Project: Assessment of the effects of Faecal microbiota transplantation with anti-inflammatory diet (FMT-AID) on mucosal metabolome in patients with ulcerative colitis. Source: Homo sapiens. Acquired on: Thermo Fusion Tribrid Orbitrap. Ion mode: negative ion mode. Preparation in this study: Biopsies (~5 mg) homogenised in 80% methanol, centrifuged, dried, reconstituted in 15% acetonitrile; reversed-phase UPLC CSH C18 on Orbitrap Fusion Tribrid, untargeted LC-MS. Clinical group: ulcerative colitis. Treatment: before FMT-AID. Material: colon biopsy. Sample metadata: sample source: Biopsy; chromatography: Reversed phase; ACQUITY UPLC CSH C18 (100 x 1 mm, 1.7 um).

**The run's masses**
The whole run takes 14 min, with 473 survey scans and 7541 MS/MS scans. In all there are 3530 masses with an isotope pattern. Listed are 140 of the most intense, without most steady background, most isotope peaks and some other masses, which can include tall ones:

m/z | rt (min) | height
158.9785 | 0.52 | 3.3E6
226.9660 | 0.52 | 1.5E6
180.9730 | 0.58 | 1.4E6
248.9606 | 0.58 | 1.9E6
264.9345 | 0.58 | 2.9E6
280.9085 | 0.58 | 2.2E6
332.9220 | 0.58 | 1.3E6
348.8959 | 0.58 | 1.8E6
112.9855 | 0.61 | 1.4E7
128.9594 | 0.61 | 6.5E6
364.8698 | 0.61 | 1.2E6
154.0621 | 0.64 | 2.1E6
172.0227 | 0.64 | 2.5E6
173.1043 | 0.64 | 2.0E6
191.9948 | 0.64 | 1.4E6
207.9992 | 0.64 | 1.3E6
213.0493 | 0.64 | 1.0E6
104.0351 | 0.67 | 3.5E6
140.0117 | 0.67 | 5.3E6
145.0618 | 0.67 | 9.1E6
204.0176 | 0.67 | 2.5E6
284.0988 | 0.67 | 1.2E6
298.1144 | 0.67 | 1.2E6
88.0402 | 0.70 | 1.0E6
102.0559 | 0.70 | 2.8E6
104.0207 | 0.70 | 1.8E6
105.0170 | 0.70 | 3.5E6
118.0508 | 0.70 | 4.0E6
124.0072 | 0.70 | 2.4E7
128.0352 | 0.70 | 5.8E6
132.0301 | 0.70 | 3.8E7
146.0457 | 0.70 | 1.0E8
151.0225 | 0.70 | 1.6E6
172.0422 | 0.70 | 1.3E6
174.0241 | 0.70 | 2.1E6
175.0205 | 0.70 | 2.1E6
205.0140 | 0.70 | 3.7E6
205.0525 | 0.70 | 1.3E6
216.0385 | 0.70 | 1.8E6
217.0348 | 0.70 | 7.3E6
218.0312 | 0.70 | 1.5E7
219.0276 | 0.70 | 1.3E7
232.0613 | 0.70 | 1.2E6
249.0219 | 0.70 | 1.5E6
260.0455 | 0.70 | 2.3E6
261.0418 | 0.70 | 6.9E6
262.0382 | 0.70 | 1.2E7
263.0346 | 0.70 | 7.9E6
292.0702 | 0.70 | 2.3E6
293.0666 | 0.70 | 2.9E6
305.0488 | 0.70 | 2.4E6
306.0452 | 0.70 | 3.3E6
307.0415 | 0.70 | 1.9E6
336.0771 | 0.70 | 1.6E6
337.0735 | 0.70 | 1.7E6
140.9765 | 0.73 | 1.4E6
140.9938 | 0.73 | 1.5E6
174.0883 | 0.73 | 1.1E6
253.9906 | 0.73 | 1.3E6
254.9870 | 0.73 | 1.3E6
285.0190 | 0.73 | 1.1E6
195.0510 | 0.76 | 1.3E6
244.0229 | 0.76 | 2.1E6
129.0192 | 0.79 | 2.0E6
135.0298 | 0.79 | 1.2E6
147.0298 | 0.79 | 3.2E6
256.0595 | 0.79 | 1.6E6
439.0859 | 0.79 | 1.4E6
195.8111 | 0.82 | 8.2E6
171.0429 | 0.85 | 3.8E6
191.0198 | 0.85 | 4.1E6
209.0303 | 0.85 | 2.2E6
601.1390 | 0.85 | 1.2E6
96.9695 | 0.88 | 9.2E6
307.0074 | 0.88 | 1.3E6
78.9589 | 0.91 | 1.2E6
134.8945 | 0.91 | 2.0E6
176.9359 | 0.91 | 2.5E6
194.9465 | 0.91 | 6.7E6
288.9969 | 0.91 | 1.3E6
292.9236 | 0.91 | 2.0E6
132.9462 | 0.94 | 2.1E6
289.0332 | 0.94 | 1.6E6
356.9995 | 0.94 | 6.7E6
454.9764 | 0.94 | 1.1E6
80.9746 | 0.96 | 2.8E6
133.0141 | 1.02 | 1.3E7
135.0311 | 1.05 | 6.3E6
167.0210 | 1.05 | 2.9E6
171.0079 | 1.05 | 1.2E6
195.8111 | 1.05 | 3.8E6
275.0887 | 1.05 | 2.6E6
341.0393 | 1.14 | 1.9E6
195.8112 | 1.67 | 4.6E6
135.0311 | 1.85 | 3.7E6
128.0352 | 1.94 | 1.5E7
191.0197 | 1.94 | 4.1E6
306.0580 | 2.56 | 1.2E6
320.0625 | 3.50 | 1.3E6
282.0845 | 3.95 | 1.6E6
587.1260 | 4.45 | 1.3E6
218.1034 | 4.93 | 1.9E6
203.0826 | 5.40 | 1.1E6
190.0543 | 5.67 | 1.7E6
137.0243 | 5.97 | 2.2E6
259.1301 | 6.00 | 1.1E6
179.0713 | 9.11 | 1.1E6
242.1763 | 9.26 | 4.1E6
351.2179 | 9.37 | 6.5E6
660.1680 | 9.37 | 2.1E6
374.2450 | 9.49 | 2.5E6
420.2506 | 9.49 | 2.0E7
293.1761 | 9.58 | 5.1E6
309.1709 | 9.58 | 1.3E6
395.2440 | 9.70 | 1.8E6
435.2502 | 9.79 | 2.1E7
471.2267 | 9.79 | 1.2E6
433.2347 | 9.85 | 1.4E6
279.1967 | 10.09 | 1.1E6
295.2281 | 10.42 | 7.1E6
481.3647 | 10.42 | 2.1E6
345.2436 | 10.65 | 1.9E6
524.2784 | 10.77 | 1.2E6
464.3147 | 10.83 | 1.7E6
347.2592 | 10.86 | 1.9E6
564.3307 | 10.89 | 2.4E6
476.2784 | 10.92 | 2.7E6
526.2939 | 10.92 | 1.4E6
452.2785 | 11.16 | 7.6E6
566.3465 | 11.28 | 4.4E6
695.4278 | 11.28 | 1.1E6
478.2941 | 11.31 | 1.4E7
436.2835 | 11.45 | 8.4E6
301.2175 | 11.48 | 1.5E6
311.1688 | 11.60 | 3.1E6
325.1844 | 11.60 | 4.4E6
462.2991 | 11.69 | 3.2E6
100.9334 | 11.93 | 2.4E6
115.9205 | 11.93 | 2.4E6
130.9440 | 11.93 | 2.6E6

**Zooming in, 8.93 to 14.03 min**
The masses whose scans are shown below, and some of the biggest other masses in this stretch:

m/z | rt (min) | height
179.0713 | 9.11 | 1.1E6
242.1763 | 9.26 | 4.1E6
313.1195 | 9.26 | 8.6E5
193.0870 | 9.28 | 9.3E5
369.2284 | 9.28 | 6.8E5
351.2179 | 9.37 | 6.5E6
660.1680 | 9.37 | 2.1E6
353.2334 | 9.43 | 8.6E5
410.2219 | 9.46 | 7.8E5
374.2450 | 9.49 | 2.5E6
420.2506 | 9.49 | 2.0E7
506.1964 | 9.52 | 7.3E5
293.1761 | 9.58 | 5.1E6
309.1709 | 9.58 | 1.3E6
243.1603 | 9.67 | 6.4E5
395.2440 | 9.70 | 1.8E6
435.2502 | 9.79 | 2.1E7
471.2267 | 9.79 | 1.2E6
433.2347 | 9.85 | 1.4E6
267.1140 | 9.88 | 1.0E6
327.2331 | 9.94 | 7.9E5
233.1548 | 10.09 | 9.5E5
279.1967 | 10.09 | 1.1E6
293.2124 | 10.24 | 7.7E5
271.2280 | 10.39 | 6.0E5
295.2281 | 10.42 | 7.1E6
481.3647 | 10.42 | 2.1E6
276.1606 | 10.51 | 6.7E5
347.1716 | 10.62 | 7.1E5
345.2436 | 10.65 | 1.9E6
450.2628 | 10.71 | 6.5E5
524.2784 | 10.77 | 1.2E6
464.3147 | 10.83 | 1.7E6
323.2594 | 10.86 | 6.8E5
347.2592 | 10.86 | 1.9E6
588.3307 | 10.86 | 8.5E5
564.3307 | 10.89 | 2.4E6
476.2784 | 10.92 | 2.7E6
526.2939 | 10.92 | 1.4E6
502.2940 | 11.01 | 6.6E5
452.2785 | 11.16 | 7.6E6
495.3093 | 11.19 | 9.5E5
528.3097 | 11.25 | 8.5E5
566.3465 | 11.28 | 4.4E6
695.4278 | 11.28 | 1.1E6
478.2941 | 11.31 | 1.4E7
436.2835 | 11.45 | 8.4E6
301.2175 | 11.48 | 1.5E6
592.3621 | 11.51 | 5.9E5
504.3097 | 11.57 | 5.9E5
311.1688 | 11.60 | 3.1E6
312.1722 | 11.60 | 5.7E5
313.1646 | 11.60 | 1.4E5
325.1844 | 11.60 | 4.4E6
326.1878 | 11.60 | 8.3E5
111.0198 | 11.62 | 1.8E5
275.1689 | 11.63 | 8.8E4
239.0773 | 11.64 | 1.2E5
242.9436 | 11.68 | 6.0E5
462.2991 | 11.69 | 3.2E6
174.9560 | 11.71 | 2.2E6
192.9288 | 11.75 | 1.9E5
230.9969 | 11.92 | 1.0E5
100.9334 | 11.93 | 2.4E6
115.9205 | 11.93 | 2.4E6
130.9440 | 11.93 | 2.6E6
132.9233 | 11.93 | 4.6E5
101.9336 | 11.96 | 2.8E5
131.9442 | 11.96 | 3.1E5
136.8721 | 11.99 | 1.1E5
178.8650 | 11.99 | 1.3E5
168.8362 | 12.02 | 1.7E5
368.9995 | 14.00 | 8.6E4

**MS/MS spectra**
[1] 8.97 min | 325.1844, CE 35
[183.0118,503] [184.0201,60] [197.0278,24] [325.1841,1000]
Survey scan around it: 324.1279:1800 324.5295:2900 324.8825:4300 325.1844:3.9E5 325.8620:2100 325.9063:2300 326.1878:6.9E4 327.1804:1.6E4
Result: Tentatively 4-dodecan-6-ylbenzenesulfonic acid, CCCCCCC(CCCCC)c1ccc(S(=O)(=O)O)cc1 or a related isomer (C18H30O3S, [M-H]-). (p = 0.52). Class: Benzene and substituted derivatives.
Fragment ions: 183.0118 C8H7O3S- | 184.0201 C8H8O3S-• | 197.0278 C9H9O3S- | 325.1841 precursor

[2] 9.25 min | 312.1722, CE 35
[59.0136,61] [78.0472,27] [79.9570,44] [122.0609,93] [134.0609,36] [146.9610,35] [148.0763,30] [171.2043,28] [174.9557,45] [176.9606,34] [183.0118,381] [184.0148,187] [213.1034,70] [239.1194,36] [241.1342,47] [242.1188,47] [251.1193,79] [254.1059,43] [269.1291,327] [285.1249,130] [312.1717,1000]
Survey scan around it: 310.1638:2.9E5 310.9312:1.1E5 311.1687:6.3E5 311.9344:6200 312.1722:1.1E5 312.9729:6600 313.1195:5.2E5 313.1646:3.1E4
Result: Composition C17H27O3S-; not identified further. The selected precursor is its M+1 isotope peak.

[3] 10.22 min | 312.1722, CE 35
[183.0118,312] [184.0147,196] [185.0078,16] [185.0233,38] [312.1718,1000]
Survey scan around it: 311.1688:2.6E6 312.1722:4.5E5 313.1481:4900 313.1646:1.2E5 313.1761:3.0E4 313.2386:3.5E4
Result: Ion C17H27O3S-, likely [M-H]- of C17H28O3S; structure open. (p = 0.93) Class: Benzene and substituted derivatives. The selected precursor is its M+1 isotope peak.

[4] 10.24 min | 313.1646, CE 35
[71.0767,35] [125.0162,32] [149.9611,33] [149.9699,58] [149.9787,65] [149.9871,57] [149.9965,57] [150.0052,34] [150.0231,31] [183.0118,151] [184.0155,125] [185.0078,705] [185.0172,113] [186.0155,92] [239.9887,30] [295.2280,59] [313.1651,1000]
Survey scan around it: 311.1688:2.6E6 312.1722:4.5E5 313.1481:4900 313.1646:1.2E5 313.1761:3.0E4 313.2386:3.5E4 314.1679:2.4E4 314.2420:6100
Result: Ion formula probably C17H27O3S-. The selected precursor is its M+2 isotope peak.

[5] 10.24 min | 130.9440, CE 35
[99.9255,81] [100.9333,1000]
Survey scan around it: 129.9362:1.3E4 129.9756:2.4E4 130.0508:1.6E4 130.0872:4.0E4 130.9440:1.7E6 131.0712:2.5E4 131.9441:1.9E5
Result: Likely inorganic or metal-containing ion. (p = 0.80)

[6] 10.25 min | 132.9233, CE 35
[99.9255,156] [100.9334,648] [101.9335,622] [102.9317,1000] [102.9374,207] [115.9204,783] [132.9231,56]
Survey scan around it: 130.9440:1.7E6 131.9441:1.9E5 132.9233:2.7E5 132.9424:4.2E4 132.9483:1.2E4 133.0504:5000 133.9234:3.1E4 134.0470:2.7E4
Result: Likely inorganic or metal-containing ion. (p = 0.80)

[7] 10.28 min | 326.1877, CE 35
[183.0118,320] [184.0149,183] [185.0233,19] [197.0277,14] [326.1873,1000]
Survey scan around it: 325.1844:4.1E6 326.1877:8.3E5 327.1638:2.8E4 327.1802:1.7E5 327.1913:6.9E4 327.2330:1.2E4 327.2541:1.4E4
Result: Ion C18H29O3S-, likely [M-H]- of C18H30O3S; structure open. (p = 0.93) Class: Benzene and substituted derivatives. The selected precursor is its M+1 isotope peak.

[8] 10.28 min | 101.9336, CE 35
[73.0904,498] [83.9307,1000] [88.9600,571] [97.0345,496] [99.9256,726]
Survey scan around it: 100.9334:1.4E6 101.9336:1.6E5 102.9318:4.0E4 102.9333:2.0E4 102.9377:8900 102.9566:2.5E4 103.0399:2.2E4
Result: Likely inorganic or metal-containing ion. (p = 0.65)

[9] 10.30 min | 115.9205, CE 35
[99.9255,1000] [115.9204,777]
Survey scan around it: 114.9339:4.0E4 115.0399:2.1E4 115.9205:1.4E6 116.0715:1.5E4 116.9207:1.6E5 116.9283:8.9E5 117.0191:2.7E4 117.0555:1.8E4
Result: Likely inorganic or metal-containing ion. This scan alone may not settle the call. (p = 0.78)

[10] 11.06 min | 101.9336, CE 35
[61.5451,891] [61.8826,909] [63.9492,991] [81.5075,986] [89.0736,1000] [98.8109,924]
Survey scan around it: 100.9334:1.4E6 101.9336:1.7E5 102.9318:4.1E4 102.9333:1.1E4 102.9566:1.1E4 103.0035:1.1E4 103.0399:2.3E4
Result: Likely inorganic or metal-containing ion. This scan alone may not settle the call. (p = 0.78)

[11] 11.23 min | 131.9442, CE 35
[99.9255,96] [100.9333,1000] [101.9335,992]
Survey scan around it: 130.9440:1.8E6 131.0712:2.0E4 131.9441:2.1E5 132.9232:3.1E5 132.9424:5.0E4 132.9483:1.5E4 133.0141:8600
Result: Likely inorganic or metal-containing ion. (p = 0.80)

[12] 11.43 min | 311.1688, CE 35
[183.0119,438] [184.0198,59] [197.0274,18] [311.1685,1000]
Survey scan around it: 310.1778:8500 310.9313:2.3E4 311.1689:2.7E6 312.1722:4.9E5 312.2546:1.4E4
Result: Ion C17H27O3S-, likely [M-H]- of C17H28O3S; structure open. (p = 0.99). Class: Benzene and substituted derivatives.
Fragment ions: 183.0119 C8H7O3S- | 184.0198 C8H8O3S-• | 197.0274 C9H9O3S- | 311.1685 precursor
Ranked candidates for C17H28O3S [M-H]-: 4-undecan-3-ylbenzenesulfonic acid, CCCCCCCCC(CC)c1ccc(S(=O)(=O)O)cc1 (0.13) | 4-undecan-6-ylbenzenesulfonic acid, CCCCCC(CCCCC)c1ccc(S(=O)(=O)O)cc1 (0.11) | C11-LAS, CCCCCCC(CCCC)c1ccc(S(=O)(=O)O)cc1 (0.07) | 4-undecan-2-ylbenzenesulfonic acid, CCCCCCCCCC(C)c1ccc(S(=O)(=O)O)cc1 (0.07) | not listed (0.62)

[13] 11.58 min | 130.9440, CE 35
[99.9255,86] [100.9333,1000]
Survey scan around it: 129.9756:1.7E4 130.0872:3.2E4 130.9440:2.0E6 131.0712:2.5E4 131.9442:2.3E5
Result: Likely inorganic or metal-containing ion. (p = 0.80)

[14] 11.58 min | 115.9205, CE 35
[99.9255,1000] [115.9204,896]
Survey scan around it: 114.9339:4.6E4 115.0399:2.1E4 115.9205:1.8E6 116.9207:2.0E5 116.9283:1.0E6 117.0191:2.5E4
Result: Likely inorganic or metal-containing ion. This scan alone may not settle the call. (p = 0.78)

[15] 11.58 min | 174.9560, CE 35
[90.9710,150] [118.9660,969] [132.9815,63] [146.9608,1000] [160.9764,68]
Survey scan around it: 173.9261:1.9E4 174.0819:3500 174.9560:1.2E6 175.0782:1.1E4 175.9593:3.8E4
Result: Probably not a sample metabolite as such: calcium adduct ion, CaC3H3O6-. (p = 0.89)

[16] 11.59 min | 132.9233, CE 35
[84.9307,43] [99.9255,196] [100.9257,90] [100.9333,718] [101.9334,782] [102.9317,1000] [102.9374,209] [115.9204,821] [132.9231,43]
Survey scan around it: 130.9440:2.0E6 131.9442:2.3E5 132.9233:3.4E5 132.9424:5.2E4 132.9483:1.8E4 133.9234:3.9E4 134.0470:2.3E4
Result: Likely inorganic or metal-containing ion. (p = 0.80)

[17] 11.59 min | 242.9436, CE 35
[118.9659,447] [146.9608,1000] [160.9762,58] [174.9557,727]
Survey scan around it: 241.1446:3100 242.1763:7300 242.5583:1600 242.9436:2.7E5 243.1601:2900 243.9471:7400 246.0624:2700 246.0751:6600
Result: Likely inorganic or metal-containing ion. (p = 0.80)

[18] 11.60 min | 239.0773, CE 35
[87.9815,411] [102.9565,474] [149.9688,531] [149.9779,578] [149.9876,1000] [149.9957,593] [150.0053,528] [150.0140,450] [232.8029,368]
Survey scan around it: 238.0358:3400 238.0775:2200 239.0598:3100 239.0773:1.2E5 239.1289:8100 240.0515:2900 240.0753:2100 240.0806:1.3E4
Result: Ion formula probably C8H15O8-. This scan alone may not settle the call. Much of the strong signal is not assigned to this ion.

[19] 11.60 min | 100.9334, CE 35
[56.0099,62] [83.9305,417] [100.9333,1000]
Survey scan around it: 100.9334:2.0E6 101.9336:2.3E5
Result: Likely inorganic or metal-containing ion. (p = 0.80)

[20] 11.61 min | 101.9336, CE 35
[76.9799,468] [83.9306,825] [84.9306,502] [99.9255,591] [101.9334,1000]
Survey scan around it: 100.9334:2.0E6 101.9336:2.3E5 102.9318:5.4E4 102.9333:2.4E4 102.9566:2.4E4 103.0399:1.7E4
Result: Likely inorganic or metal-containing ion. (p = 0.65)

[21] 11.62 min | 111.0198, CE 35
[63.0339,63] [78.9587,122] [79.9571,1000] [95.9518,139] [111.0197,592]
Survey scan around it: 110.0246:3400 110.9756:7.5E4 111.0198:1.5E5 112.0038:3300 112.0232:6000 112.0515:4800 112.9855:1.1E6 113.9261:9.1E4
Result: Likely inorganic or metal-containing ion. (p = 0.80)

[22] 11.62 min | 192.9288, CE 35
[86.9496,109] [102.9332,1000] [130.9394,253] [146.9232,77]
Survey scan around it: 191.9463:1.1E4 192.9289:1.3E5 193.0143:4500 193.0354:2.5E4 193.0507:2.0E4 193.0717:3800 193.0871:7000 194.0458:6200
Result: Likely inorganic or metal-containing ion. (p = 0.80)

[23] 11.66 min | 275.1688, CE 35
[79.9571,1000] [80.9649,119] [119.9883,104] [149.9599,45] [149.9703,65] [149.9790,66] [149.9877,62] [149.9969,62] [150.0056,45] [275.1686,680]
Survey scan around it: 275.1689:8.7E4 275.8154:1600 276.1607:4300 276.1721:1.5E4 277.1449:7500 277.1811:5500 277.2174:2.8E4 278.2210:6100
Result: Composition C14H27O3S-; not identified further. Another ion of the same compound would help confirm this. (p = 0.98).
Fragment ions: 80.9649 HO3S- | 275.1686 precursor

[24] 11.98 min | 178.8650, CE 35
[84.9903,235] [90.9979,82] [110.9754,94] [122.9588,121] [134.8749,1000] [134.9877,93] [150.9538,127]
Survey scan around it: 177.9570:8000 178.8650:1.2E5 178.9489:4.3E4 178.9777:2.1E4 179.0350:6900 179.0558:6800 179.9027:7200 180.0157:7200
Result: Likely inorganic or metal-containing ion. (p = 0.80)

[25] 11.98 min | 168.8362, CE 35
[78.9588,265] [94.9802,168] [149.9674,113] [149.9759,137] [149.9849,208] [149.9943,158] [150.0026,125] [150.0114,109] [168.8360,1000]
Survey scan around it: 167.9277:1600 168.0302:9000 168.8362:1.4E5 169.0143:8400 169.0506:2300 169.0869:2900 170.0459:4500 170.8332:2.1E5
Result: Likely inorganic or metal-containing ion. (p = 0.80)

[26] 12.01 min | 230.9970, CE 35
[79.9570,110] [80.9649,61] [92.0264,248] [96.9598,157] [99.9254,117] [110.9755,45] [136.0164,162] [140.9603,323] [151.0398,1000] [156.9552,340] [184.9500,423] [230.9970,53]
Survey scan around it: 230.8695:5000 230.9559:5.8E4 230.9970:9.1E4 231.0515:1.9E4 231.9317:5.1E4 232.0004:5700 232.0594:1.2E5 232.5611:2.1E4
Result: Ion C8H7O6S-, likely [M-H]- of C8H8O6S; structure open. This scan alone may not settle the call. (p = 0.93) The spectrum may be mixed.
Fragment ions: 80.9649 HO3S- | 92.0264 C6H4O-• | 96.9598 HO4S- | 110.9755 CH3O4S- | 136.0164 C7H4O3-• | 151.0398 C8H7O3- | 230.9970 precursor
Ranked candidates for C8H8O6S [M-H]-: methyl-4-hydroxybenzoate O-sulfate, COC(=O)c1ccc(OS(=O)(=O)O)cc1 (0.44) | Vanillin-4-sulfate, COc1cc(C=O)ccc1OS(=O)(=O)O (0.04) | COC(=O)c1cccc(OS(=O)(=O)O)c1 (in silico) (0.03) | not listed (0.49)

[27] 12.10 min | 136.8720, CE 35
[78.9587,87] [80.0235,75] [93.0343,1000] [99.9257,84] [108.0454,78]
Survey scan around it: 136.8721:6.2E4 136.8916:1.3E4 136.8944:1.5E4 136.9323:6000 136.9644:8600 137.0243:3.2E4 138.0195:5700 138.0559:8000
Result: No confident match or formula. The spectrum may be mixed.

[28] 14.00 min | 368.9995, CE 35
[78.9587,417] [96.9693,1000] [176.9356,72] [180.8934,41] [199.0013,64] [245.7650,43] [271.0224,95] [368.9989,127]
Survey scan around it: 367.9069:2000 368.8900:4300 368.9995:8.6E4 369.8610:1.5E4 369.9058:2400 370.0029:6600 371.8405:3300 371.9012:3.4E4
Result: Ion C7H15O13P2-, likely [M-H]- of C7H16O13P2; structure open. (p = 0.98). Class: Organooxygen compounds.
Fragment ions: 78.9587 O3P- | 96.9693 H2O4P- | 199.0013 C4H8O7P- | 271.0224 C7H12O9P- | 368.9989 precursor
Ranked candidates for C7H16O13P2 [M-H]-: sedoheptulose 1,7-bisphosphate, O=C(COP(=O)(O)O)C(O)C(O)C(O)C(O)COP(=O)(O)O (0.15) | O=P(O)(O)OCC1OC(O)(COP(=O)(O)O)C(O)C(O)C1O (in silico) (0.09) | O=C(CO)C(O)C(O)C(O)C(O)COP(=O)(O)OP(=O)(O)O (0.06) | glycero-manno-heptose 1,7-bisphosphate, O=P(O)(O)OCC(O)C1OC(OP(=O)(O)O)C(O)C(O)C1O (0.04) | not listed (0.66)

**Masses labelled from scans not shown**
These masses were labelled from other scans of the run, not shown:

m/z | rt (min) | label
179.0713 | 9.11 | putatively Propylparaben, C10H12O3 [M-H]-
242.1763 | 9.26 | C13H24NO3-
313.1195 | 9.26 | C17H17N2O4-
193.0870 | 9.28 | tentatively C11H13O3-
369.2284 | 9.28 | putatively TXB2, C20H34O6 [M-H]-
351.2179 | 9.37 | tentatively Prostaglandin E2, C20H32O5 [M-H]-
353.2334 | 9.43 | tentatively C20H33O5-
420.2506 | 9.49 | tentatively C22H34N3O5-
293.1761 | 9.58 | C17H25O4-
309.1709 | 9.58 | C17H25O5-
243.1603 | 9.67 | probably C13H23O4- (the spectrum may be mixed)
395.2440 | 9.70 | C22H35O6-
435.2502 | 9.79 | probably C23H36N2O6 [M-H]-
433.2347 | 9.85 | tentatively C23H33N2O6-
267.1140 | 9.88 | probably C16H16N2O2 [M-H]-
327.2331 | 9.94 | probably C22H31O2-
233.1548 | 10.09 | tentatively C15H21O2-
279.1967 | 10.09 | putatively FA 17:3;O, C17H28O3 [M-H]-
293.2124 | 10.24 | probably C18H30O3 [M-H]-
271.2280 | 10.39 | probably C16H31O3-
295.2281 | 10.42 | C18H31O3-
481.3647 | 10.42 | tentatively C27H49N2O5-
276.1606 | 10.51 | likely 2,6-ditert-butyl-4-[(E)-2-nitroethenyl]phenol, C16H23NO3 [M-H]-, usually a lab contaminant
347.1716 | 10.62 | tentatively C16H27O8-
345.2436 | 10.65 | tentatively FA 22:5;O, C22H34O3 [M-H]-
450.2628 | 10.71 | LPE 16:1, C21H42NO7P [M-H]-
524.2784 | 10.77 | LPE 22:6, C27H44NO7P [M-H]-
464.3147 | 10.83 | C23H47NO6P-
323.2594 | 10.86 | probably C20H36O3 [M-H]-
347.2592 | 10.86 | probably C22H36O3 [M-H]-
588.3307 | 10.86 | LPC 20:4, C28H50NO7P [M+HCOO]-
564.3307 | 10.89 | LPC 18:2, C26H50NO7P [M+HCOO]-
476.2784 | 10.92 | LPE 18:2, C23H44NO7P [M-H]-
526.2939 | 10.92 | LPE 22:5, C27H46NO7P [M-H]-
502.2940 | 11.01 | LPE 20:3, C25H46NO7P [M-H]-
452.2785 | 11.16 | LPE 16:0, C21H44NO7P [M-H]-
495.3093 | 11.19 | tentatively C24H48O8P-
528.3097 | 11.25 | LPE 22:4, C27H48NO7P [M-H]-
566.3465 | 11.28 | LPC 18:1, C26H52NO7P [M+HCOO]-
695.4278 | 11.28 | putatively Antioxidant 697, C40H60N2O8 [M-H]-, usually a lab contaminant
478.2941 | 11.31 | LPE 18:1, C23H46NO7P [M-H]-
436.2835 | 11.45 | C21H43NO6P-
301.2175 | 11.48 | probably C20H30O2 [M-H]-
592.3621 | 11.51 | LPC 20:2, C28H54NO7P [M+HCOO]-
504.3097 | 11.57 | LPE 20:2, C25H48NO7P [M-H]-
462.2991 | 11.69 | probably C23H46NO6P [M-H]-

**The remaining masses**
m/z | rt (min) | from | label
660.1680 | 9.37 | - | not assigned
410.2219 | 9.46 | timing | probably [M+Cl]- of the molecule that gives 420.2506 (tentatively C21H33N3O3)
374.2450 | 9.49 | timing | probably [M-H]- of the molecule that gives 420.2506 (tentatively C21H33N3O3)
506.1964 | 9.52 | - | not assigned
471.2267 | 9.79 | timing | probably [M+Cl]- of the molecule that gives 435.2502 (C23H36N2O6)
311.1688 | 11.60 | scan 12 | probably C17H28O3S [M-H]-
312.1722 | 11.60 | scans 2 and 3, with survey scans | probably an isotope peak of 311.1688
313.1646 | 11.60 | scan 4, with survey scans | probably an isotope peak of 311.1688
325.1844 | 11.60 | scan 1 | tentatively 4-dodecan-6-ylbenzenesulfonic acid or an isomer, C18H30O3S [M-H]-, usually a lab contaminant
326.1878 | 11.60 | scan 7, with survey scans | probably an isotope peak of 325.1844
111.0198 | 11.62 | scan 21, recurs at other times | probably an inorganic or metal-containing ion (perhaps background, or a peak's tail)
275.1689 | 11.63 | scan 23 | probably C14H27O3S-
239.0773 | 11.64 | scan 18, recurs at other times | tentatively C8H15O8- (the spectrum may be mixed) (perhaps background, or a peak's tail)
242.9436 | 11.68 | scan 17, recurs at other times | probably an inorganic or metal-containing ion (perhaps background, or a peak's tail)
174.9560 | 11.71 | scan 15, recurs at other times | probably a calcium adduct ion (perhaps background, or a peak's tail)
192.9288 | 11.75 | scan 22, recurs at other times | probably an inorganic or metal-containing ion (perhaps background, or a peak's tail)
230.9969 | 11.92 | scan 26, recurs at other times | probably C8H8O6S [M-H]- (the spectrum may be mixed) (perhaps background, or a peak's tail)
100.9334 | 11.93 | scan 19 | probably an inorganic or metal-containing ion
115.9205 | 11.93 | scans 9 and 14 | probably an inorganic or metal-containing ion
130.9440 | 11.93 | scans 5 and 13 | probably an inorganic or metal-containing ion
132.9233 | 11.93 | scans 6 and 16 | probably an inorganic or metal-containing ion
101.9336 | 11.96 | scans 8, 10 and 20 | probably an inorganic or metal-containing ion
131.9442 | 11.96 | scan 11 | probably an inorganic or metal-containing ion
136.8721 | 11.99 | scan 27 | not assigned
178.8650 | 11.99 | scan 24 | probably an inorganic or metal-containing ion
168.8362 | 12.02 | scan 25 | probably an inorganic or metal-containing ion
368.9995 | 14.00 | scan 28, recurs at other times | probably C7H16O13P2 [M-H]- (perhaps background, or a peak's tail)

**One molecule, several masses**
- At 9.49 min, 3 masses probably come from one molecule, C21H33N3O3: 420.2506 [M+HCOO]-, 374.2450 [M-H]- and 410.2219 [M+Cl]-.
- At 9.79 min, 2 masses probably come from one molecule, C23H36N2O6: 435.2502 [M-H]- and 471.2267 [M+Cl]-.